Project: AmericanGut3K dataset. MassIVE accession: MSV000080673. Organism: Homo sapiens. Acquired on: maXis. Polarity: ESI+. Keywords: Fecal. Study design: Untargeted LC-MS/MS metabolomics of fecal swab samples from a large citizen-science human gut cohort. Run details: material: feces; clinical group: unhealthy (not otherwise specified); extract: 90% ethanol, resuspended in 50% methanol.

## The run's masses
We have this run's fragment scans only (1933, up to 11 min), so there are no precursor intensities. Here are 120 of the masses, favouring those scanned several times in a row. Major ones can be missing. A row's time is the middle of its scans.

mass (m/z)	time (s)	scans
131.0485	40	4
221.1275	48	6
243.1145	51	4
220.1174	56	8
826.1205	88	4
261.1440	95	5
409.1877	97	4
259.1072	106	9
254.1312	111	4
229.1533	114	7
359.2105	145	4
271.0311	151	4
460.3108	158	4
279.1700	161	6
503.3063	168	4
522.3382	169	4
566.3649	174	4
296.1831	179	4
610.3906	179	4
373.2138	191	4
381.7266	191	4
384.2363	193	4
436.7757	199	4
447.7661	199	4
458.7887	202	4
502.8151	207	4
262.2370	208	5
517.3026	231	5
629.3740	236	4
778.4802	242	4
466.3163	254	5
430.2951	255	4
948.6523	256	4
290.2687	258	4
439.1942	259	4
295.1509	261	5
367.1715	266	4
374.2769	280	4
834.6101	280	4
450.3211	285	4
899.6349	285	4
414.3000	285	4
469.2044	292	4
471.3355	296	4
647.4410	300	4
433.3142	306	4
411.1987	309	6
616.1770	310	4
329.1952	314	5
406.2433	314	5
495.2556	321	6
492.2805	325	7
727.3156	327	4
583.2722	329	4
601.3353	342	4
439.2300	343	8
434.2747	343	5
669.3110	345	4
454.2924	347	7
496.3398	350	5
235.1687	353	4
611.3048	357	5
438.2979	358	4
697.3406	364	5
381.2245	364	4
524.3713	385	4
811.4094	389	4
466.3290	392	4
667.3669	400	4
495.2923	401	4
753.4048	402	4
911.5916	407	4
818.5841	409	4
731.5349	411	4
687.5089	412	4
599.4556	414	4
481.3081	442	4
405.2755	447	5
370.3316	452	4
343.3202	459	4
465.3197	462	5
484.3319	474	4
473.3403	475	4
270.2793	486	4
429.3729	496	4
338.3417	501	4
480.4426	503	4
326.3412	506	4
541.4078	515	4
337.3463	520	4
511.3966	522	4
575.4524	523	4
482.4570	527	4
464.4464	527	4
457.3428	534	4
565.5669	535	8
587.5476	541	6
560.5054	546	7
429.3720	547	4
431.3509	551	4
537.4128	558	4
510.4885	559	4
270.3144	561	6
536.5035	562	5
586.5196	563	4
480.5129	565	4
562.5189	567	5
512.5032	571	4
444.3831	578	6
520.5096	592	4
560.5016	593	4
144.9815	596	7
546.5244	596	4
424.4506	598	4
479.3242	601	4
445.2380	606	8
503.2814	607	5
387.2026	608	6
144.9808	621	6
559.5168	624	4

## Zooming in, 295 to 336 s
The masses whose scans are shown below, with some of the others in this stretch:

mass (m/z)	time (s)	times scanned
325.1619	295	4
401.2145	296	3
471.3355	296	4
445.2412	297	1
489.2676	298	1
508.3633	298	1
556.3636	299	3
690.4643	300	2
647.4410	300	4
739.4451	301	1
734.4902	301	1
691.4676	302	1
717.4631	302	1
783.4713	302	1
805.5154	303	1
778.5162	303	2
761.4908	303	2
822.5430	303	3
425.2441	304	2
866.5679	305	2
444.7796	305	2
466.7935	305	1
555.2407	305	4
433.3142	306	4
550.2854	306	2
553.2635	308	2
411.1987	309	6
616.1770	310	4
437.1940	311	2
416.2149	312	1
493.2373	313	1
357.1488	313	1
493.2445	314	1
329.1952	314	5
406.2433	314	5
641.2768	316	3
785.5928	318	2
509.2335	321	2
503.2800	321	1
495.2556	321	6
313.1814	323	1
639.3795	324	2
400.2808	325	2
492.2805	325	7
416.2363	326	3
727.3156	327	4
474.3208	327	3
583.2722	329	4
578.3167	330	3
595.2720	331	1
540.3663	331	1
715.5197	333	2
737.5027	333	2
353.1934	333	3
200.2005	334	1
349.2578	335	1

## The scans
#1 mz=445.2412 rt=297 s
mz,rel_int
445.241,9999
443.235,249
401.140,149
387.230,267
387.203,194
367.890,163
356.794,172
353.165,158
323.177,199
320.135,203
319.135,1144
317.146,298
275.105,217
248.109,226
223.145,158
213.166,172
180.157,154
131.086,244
Composition C20H38NaO9+; not identified further. A better scan would help confirm this.

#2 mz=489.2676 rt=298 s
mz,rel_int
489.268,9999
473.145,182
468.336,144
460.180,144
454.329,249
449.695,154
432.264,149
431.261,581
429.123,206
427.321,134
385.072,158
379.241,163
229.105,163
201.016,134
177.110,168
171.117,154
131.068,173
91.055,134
Best ion formula, uncertain: C22H42NaO10+. A better scan would help confirm this.

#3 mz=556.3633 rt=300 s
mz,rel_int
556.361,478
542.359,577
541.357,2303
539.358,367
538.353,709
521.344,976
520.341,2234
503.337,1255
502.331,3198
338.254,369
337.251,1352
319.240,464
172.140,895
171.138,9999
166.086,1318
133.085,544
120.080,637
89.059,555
Composition C33H50NO6+; not identified further. A better scan would help confirm this. Confidence 0.94.
Fragment ions:
- 120.080 = C8H10N+
- 166.086 = C9H12NO2+
- 171.138 = C10H19O2+
- 319.240 = C24H31+
- 337.251 = C24H33O+
- 502.331 = C33H44NO3+ (loss of 3 H2O)
- 520.341 = C33H46NO4+ (loss of 2 H2O)
- 538.353 = C33H48NO5+ (loss of H2O)
- 556.361 = C33H50NO6+ precursor

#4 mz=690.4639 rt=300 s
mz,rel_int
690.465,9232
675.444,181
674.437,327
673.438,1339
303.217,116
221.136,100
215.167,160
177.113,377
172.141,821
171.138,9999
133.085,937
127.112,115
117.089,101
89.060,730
[M+NH4]+ of C32H64O14, probably CCCCCCCC(=O)OCCOCCOCCOCCOCCOCCOCCOCCOCCOCCOCCOCCO. Confidence 0.78. Likely class: Fatty Acyls.
Fragment ions:
- 89.060 = C4H9O2+ (piece *CCOCCO)
- 133.085 = C6H13O3+ (piece *CCOCCOCCO)
- 171.138 = C10H19O2+ (piece *CCOC(=O)CCCCCCC)
- 673.438 = C32H65O14+ (loss of NH3)
- 690.465 = C32H68NO14+ precursor
Candidates for C32H64O14 [M+NH4]+, with the chance of each:
- 0.78 CCCCCCCC(=O)OCCOCCOCCOCCOCCOCCOCCOCCOCCOCCOCCOCCO
- 0.22 something else

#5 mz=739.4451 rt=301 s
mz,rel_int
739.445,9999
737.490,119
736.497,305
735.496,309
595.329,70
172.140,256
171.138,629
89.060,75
Best ion formula, uncertain: C34H68NaO15+.

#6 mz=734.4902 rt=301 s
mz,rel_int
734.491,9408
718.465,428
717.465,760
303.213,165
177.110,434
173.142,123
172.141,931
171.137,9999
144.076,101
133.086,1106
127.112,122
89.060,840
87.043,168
[M+NH4]+ of C34H68O15, probably CCCCCCCC(=O)OCCOCCOCCOCCOCCOCCOCCOCCOCCOCCOCCOCCOCCO. Confidence 0.74. Likely class: Fatty Acyls.
Fragment ions:
- 89.060 = C4H9O2+ (piece *CCOCCO)
- 133.086 = C6H13O3+ (piece *CCOCCOCCO)
- 171.137 = C10H19O2+ (piece *CCOC(=O)CCCCCCC)
- 717.465 = C34H69O15+ (loss of NH3)
- 734.491 = C34H72NO15+ precursor
Candidates for C34H68O15 [M+NH4]+, with the chance of each:
- 0.74 CCCCCCCC(=O)OCCOCCOCCOCCOCCOCCOCCOCCOCCOCCOCCOCCOCCO
- 0.04 CCCCC(CC)C(=O)OCCOCCOCCOCCOCCOCCOCCOCCOCCOCCOCCOCCOCCO
- 0.22 something else

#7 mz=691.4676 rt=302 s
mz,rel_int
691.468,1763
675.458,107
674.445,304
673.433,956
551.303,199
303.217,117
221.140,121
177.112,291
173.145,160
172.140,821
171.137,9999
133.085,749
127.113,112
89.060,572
Tentatively CCCCCCCC(=O)OCCOCCOCCOCCOCCOCCOCCOCCOCCOCCOCCOCCO (C32H64O14, [M+NH4]+). What was isolated is the M+1 isotope of that ion. Confidence 0.65.

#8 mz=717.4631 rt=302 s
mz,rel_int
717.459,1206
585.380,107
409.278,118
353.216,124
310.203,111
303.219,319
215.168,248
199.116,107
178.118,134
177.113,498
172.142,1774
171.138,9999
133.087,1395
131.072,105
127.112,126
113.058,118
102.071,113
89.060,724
Elutes with scan 6, and together they fit one molecule, C34H68O15, as [M+NH4]+ there and [M+H]+ here. That would make the ion C34H69O15+.
Fragment ions:
- 89.060 = C4H9O2+
- 171.138 = C10H19O2+
- 717.459 = C34H69O15+ precursor
Candidates for C34H68O15 [M+H]+, with the chance of each:
- 0.11 CCCCC(CC)C(=O)OCCOCCOCCOCCOCCOCCOCCOCCOCCOCCOCCOCCOCCO
- 0.10 CCCCCCCC(=O)OCCOCCOCCOCCOCCOCCOCCOCCOCCOCCOCCOCCOCCO
- 0.79 something else

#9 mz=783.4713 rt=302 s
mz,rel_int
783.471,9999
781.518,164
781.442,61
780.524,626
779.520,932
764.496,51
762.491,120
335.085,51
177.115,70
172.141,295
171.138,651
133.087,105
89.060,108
Best ion formula, uncertain: C36H72NaO16+.

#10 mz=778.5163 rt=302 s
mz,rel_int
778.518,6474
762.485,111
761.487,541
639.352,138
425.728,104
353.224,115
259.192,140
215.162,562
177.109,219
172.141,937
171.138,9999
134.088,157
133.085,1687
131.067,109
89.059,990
[M+NH4]+ of C36H72O16, probably CCCCCCCC(=O)OCCOCCOCCOCCOCCOCCOCCOCCOCCOCCOCCOCCOCCOCCO. Confidence 0.72. Likely class: Fatty Acyls.
Fragment ions:
- 89.059 = C4H9O2+ (piece *CCOCCO)
- 133.085 = C6H13O3+ (piece *CCOCCOCCO)
- 171.138 = C10H19O2+ (piece *CCOC(=O)CCCCCCC)
- 761.487 = C36H73O16+ (loss of NH3)
- 778.518 = C36H76NO16+ precursor
Candidates for C36H72O16 [M+NH4]+, with the chance of each:
- 0.72 CCCCCCCC(=O)OCCOCCOCCOCCOCCOCCOCCOCCOCCOCCOCCOCCOCCOCCO
- 0.04 CCCCC(CC)C(=O)OCCOCCOCCOCCOCCOCCOCCOCCOCCOCCOCCOCCOCCOCCO
- 0.24 something else

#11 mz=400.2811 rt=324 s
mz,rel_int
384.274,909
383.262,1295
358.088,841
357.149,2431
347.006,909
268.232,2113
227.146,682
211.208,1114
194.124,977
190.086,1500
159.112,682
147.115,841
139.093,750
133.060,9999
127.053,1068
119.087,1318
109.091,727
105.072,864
Best ion formula, uncertain: C20H38N3O5+. Confidence 0.64.
Fragment ions:
- 133.060 = C4H9N2O3+
- 159.112 = C7H15N2O2+
- 190.086 = C11H12NO2+
Candidates for C20H37N3O5 [M+H]+, with the chance of each:
- 0.48 CCCCCCCCCCCCCC(=O)NCC(=O)NC(CC(N)=O)C(=O)O
- 0.52 something else

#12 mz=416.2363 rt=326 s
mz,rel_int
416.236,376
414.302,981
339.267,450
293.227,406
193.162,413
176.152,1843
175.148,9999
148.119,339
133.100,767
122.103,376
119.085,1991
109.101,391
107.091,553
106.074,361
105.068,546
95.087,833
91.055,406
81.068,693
Ion C23H34N3O2S+, likely [M+H]+ of C23H33N3O2S; structure open. Confidence 0.74.
Fragment ions:
- 91.055 = C7H7+
- 119.085 = C9H11+
- 175.148 = C13H19+
- 293.227 = C22H29+ (loss of CH5N3O2S)
- 416.236 = C23H34N3O2S+ precursor
Candidates for C23H33N3O2S [M+H]+, with the chance of each:
- 0.53 Cc1cc(C(C)(C)C)cc(C)c1CN1CCN(c2ccc(S(N)(=O)=O)cc2)CC1
- 0.47 something else

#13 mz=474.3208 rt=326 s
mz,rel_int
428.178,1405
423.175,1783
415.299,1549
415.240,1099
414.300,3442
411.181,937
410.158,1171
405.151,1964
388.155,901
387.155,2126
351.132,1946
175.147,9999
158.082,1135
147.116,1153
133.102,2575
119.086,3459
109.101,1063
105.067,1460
Composition C28H44NO5+; not identified further.

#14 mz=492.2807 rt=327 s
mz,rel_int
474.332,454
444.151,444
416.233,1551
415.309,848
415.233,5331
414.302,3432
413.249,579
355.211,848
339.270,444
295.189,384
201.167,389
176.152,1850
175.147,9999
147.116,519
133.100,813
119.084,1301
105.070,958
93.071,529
Ion C23H42NO10+, likely [M+NH4]+ of C23H38O10; structure open. A better scan would help confirm this. Confidence 0.87.
Fragment ions:
- 105.070 = C8H9+
- 133.100 = C10H13+
- 147.116 = C11H15+
- 175.147 = C13H19+
- 355.211 = C19H31O6+ (loss of C4H11NO4)
- 415.233 = C21H35O8+ (loss of C2H7NO2)

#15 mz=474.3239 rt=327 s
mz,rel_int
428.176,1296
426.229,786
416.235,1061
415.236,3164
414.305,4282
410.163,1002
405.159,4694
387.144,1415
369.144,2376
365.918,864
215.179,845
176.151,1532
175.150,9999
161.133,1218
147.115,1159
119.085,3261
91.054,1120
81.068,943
Best ion formula, uncertain: C25H48NO5S+.

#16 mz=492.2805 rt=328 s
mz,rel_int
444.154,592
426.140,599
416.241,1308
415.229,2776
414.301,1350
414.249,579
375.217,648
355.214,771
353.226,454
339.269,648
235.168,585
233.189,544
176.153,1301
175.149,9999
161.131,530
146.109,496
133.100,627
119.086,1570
Composition C23H42NO10+; not identified further. A better scan would help confirm this.

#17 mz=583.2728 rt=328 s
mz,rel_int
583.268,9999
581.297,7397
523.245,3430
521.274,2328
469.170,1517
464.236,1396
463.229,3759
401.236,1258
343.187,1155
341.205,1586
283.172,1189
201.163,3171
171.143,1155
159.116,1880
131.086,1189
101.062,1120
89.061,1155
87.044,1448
Best ion formula, uncertain: C27H44NaO12+. A better scan would help confirm this.

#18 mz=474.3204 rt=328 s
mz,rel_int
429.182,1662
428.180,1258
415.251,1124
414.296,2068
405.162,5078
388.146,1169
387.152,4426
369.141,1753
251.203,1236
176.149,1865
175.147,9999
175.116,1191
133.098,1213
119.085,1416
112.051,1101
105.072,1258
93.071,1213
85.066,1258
Best ion formula, uncertain: C28H44NO5+. Some main peaks are unassigned, so the spectrum may be mixed.

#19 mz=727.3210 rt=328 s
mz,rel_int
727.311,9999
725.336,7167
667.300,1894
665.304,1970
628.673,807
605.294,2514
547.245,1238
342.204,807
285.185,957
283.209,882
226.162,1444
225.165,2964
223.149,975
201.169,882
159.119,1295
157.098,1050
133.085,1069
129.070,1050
Mass differences fit C2H4O2 to 667.300. Fragments with one fitting formula: 129.070 C10H9+.

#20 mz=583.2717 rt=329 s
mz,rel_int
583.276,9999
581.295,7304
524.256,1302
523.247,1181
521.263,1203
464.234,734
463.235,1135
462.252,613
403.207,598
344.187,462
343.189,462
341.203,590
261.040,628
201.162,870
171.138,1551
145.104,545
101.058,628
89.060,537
Fragments with one fitting formula: 89.060 C4H9O2+.

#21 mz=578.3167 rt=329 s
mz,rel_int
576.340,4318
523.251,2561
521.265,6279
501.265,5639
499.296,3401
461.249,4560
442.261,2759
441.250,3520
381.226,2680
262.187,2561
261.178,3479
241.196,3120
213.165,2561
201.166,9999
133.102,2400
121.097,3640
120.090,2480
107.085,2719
Best ion formula, uncertain: C27H48NO12+. A better scan would help confirm this.

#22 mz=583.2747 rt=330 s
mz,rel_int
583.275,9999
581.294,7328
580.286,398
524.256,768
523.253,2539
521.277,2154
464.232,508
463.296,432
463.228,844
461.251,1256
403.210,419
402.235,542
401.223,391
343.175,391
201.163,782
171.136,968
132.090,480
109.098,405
Mass differences fit C2H4O2 to 523.253.

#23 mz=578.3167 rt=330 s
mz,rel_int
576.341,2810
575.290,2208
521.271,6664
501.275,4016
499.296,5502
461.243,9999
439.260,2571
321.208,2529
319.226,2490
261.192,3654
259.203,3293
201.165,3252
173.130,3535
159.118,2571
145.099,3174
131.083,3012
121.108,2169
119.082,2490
Best ion formula, uncertain: C27H48NO12+. A better scan would help confirm this.

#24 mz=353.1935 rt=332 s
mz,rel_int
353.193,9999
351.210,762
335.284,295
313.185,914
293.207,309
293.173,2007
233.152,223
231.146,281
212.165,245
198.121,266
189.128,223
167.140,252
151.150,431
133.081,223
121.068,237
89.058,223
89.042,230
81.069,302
Best ion formula, uncertain: C17H30NaO6+.

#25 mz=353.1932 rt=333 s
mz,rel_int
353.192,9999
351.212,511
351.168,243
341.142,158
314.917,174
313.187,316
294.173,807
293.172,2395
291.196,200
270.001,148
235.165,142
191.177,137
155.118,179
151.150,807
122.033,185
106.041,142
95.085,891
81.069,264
Composition C17H30NaO6+; not identified further. A better scan would help confirm this. Confidence 0.92.
Fragment ions:
- 81.069 = C6H9+
- 95.085 = C7H11+
- 235.165 = C13H24NaO2+ (loss of C4H6O4)
- 293.172 = C15H26NaO4+ (loss of C2H4O2)
- 353.192 = C17H30NaO6+ precursor

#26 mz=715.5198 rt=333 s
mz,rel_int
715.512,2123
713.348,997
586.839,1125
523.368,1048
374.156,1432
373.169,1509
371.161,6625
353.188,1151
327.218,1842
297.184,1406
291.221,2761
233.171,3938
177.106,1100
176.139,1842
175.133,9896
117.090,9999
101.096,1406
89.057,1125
Ion C36H75O13+, likely [M+H]+ of C36H74O13; structure open. Confidence 0.73.
Fragment ions:
- 101.096 = C6H13O+
- 117.090 = C6H13O2+
- 175.133 = C9H19O3+
- 297.184 = C20H25O2+
- 373.169 = C14H29O11+
- 715.512 = C36H75O13+ precursor
Candidates for C36H74O13 [M+H]+, with the chance of each:
- 0.45 PPG (12), CC(O)COC(C)COC(C)COC(C)COC(C)COC(C)COC(C)COC(C)COC(C)COC(C)COC(C)COC(C)CO
- 0.55 something else

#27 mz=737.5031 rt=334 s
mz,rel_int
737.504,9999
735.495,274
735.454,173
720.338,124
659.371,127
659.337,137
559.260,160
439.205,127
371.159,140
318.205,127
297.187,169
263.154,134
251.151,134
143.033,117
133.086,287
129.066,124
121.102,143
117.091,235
Comes out with scan 26, and together they fit one molecule, C36H74O13, as [M+H]+ there and [M+Na]+ here. So this ion is probably C36H74NaO13+.

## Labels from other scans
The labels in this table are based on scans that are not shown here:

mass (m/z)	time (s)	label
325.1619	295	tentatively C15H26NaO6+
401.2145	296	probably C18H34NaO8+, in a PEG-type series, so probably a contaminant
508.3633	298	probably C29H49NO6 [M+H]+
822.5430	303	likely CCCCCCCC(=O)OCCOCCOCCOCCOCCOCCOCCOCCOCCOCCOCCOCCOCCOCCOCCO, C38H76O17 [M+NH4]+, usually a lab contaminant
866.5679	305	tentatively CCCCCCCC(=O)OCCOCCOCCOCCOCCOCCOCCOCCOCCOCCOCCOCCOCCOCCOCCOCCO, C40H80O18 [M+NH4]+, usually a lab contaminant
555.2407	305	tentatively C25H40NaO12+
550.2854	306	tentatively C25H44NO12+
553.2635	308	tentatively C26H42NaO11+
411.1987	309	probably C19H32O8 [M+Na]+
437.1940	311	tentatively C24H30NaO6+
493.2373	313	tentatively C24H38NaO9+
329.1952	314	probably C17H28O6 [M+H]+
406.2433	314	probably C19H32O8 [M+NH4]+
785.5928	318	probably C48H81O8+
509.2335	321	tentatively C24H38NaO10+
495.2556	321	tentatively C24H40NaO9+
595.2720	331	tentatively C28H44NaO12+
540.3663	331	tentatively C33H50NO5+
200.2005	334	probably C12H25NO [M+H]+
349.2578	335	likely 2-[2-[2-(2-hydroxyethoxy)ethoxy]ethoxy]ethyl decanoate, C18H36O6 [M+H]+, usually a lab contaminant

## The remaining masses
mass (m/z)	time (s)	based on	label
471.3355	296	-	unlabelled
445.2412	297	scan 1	probably C20H38NaO9+, in a PEG-type series, so probably a contaminant
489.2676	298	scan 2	tentatively C22H42NaO10+, in a PEG-type series, so probably a contaminant
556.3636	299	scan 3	probably C33H50NO6+
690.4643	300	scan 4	likely CCCCCCCC(=O)OCCOCCOCCOCCOCCOCCOCCOCCOCCOCCOCCOCCO, C32H64O14 [M+NH4]+, usually a lab contaminant
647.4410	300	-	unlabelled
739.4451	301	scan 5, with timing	probably [M+Na]+ of the molecule that gives 734.4902 (C34H68O15), usually a lab contaminant
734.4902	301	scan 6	likely CCCCCCCC(=O)OCCOCCOCCOCCOCCOCCOCCOCCOCCOCCOCCOCCOCCO, C34H68O15 [M+NH4]+, usually a lab contaminant
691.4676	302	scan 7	perhaps an isotope peak of C32H68NO14+
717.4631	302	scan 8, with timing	probably [M+H]+ of the molecule that gives 734.4902 (C34H68O15), usually a lab contaminant
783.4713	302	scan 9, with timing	probably [M+Na]+ of the molecule that gives 778.5162 (C36H72O16), usually a lab contaminant
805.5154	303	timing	probably [M+H]+ of the molecule that gives 822.5430 (C38H76O17), usually a lab contaminant
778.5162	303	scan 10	likely CCCCCCCC(=O)OCCOCCOCCOCCOCCOCCOCCOCCOCCOCCOCCOCCOCCOCCO, C36H72O16 [M+NH4]+, usually a lab contaminant
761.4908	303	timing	probably [M+H]+ of the molecule that gives 778.5162 (C36H72O16), usually a lab contaminant
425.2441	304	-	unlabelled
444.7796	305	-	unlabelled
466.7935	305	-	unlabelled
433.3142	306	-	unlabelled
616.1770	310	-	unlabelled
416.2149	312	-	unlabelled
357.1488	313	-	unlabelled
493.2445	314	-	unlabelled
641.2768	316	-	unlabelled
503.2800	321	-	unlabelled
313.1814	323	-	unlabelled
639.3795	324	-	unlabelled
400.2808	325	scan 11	tentatively C20H38N3O5+
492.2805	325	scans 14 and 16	probably C23H38O10 [M+NH4]+
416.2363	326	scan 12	probably C23H33N3O2S [M+H]+
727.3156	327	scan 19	unlabelled
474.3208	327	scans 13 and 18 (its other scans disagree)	probably C28H44NO5+
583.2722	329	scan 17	tentatively C27H44NaO12+
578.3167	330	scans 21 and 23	tentatively C27H48NO12+
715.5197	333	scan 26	probably C36H74O13 [M+H]+
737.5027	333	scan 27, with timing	probably [M+Na]+ of the molecule that gives 715.5197 (C36H74O13)
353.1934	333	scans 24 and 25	tentatively C17H30NaO6+

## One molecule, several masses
- At 301 s, 3 masses probably come from one molecule, likely CCCCCCCC(=O)OCCOCCOCCOCCOCCOCCOCCOCCOCCOCCOCCOCCOCCO (C34H68O15), usually a lab contaminant: 734.4902 [M+NH4]+, 717.4631 [M+H]+ and 739.4451 [M+Na]+.
- At 303 s, 3 masses probably come from one molecule, likely CCCCCCCC(=O)OCCOCCOCCOCCOCCOCCOCCOCCOCCOCCOCCOCCOCCOCCO (C36H72O16), usually a lab contaminant: 778.5162 [M+NH4]+, 761.4908 [M+H]+ and 783.4713 [M+Na]+.
- At 303 s, 2 masses probably come from one molecule, likely CCCCCCCC(=O)OCCOCCOCCOCCOCCOCCOCCOCCOCCOCCOCCOCCOCCOCCOCCO (C38H76O17), usually a lab contaminant: 822.5430 [M+NH4]+ and 805.5154 [M+H]+.
- At 333 s, 2 masses probably come from one molecule, C36H74O13: 715.5197 [M+H]+ and 737.5027 [M+Na]+.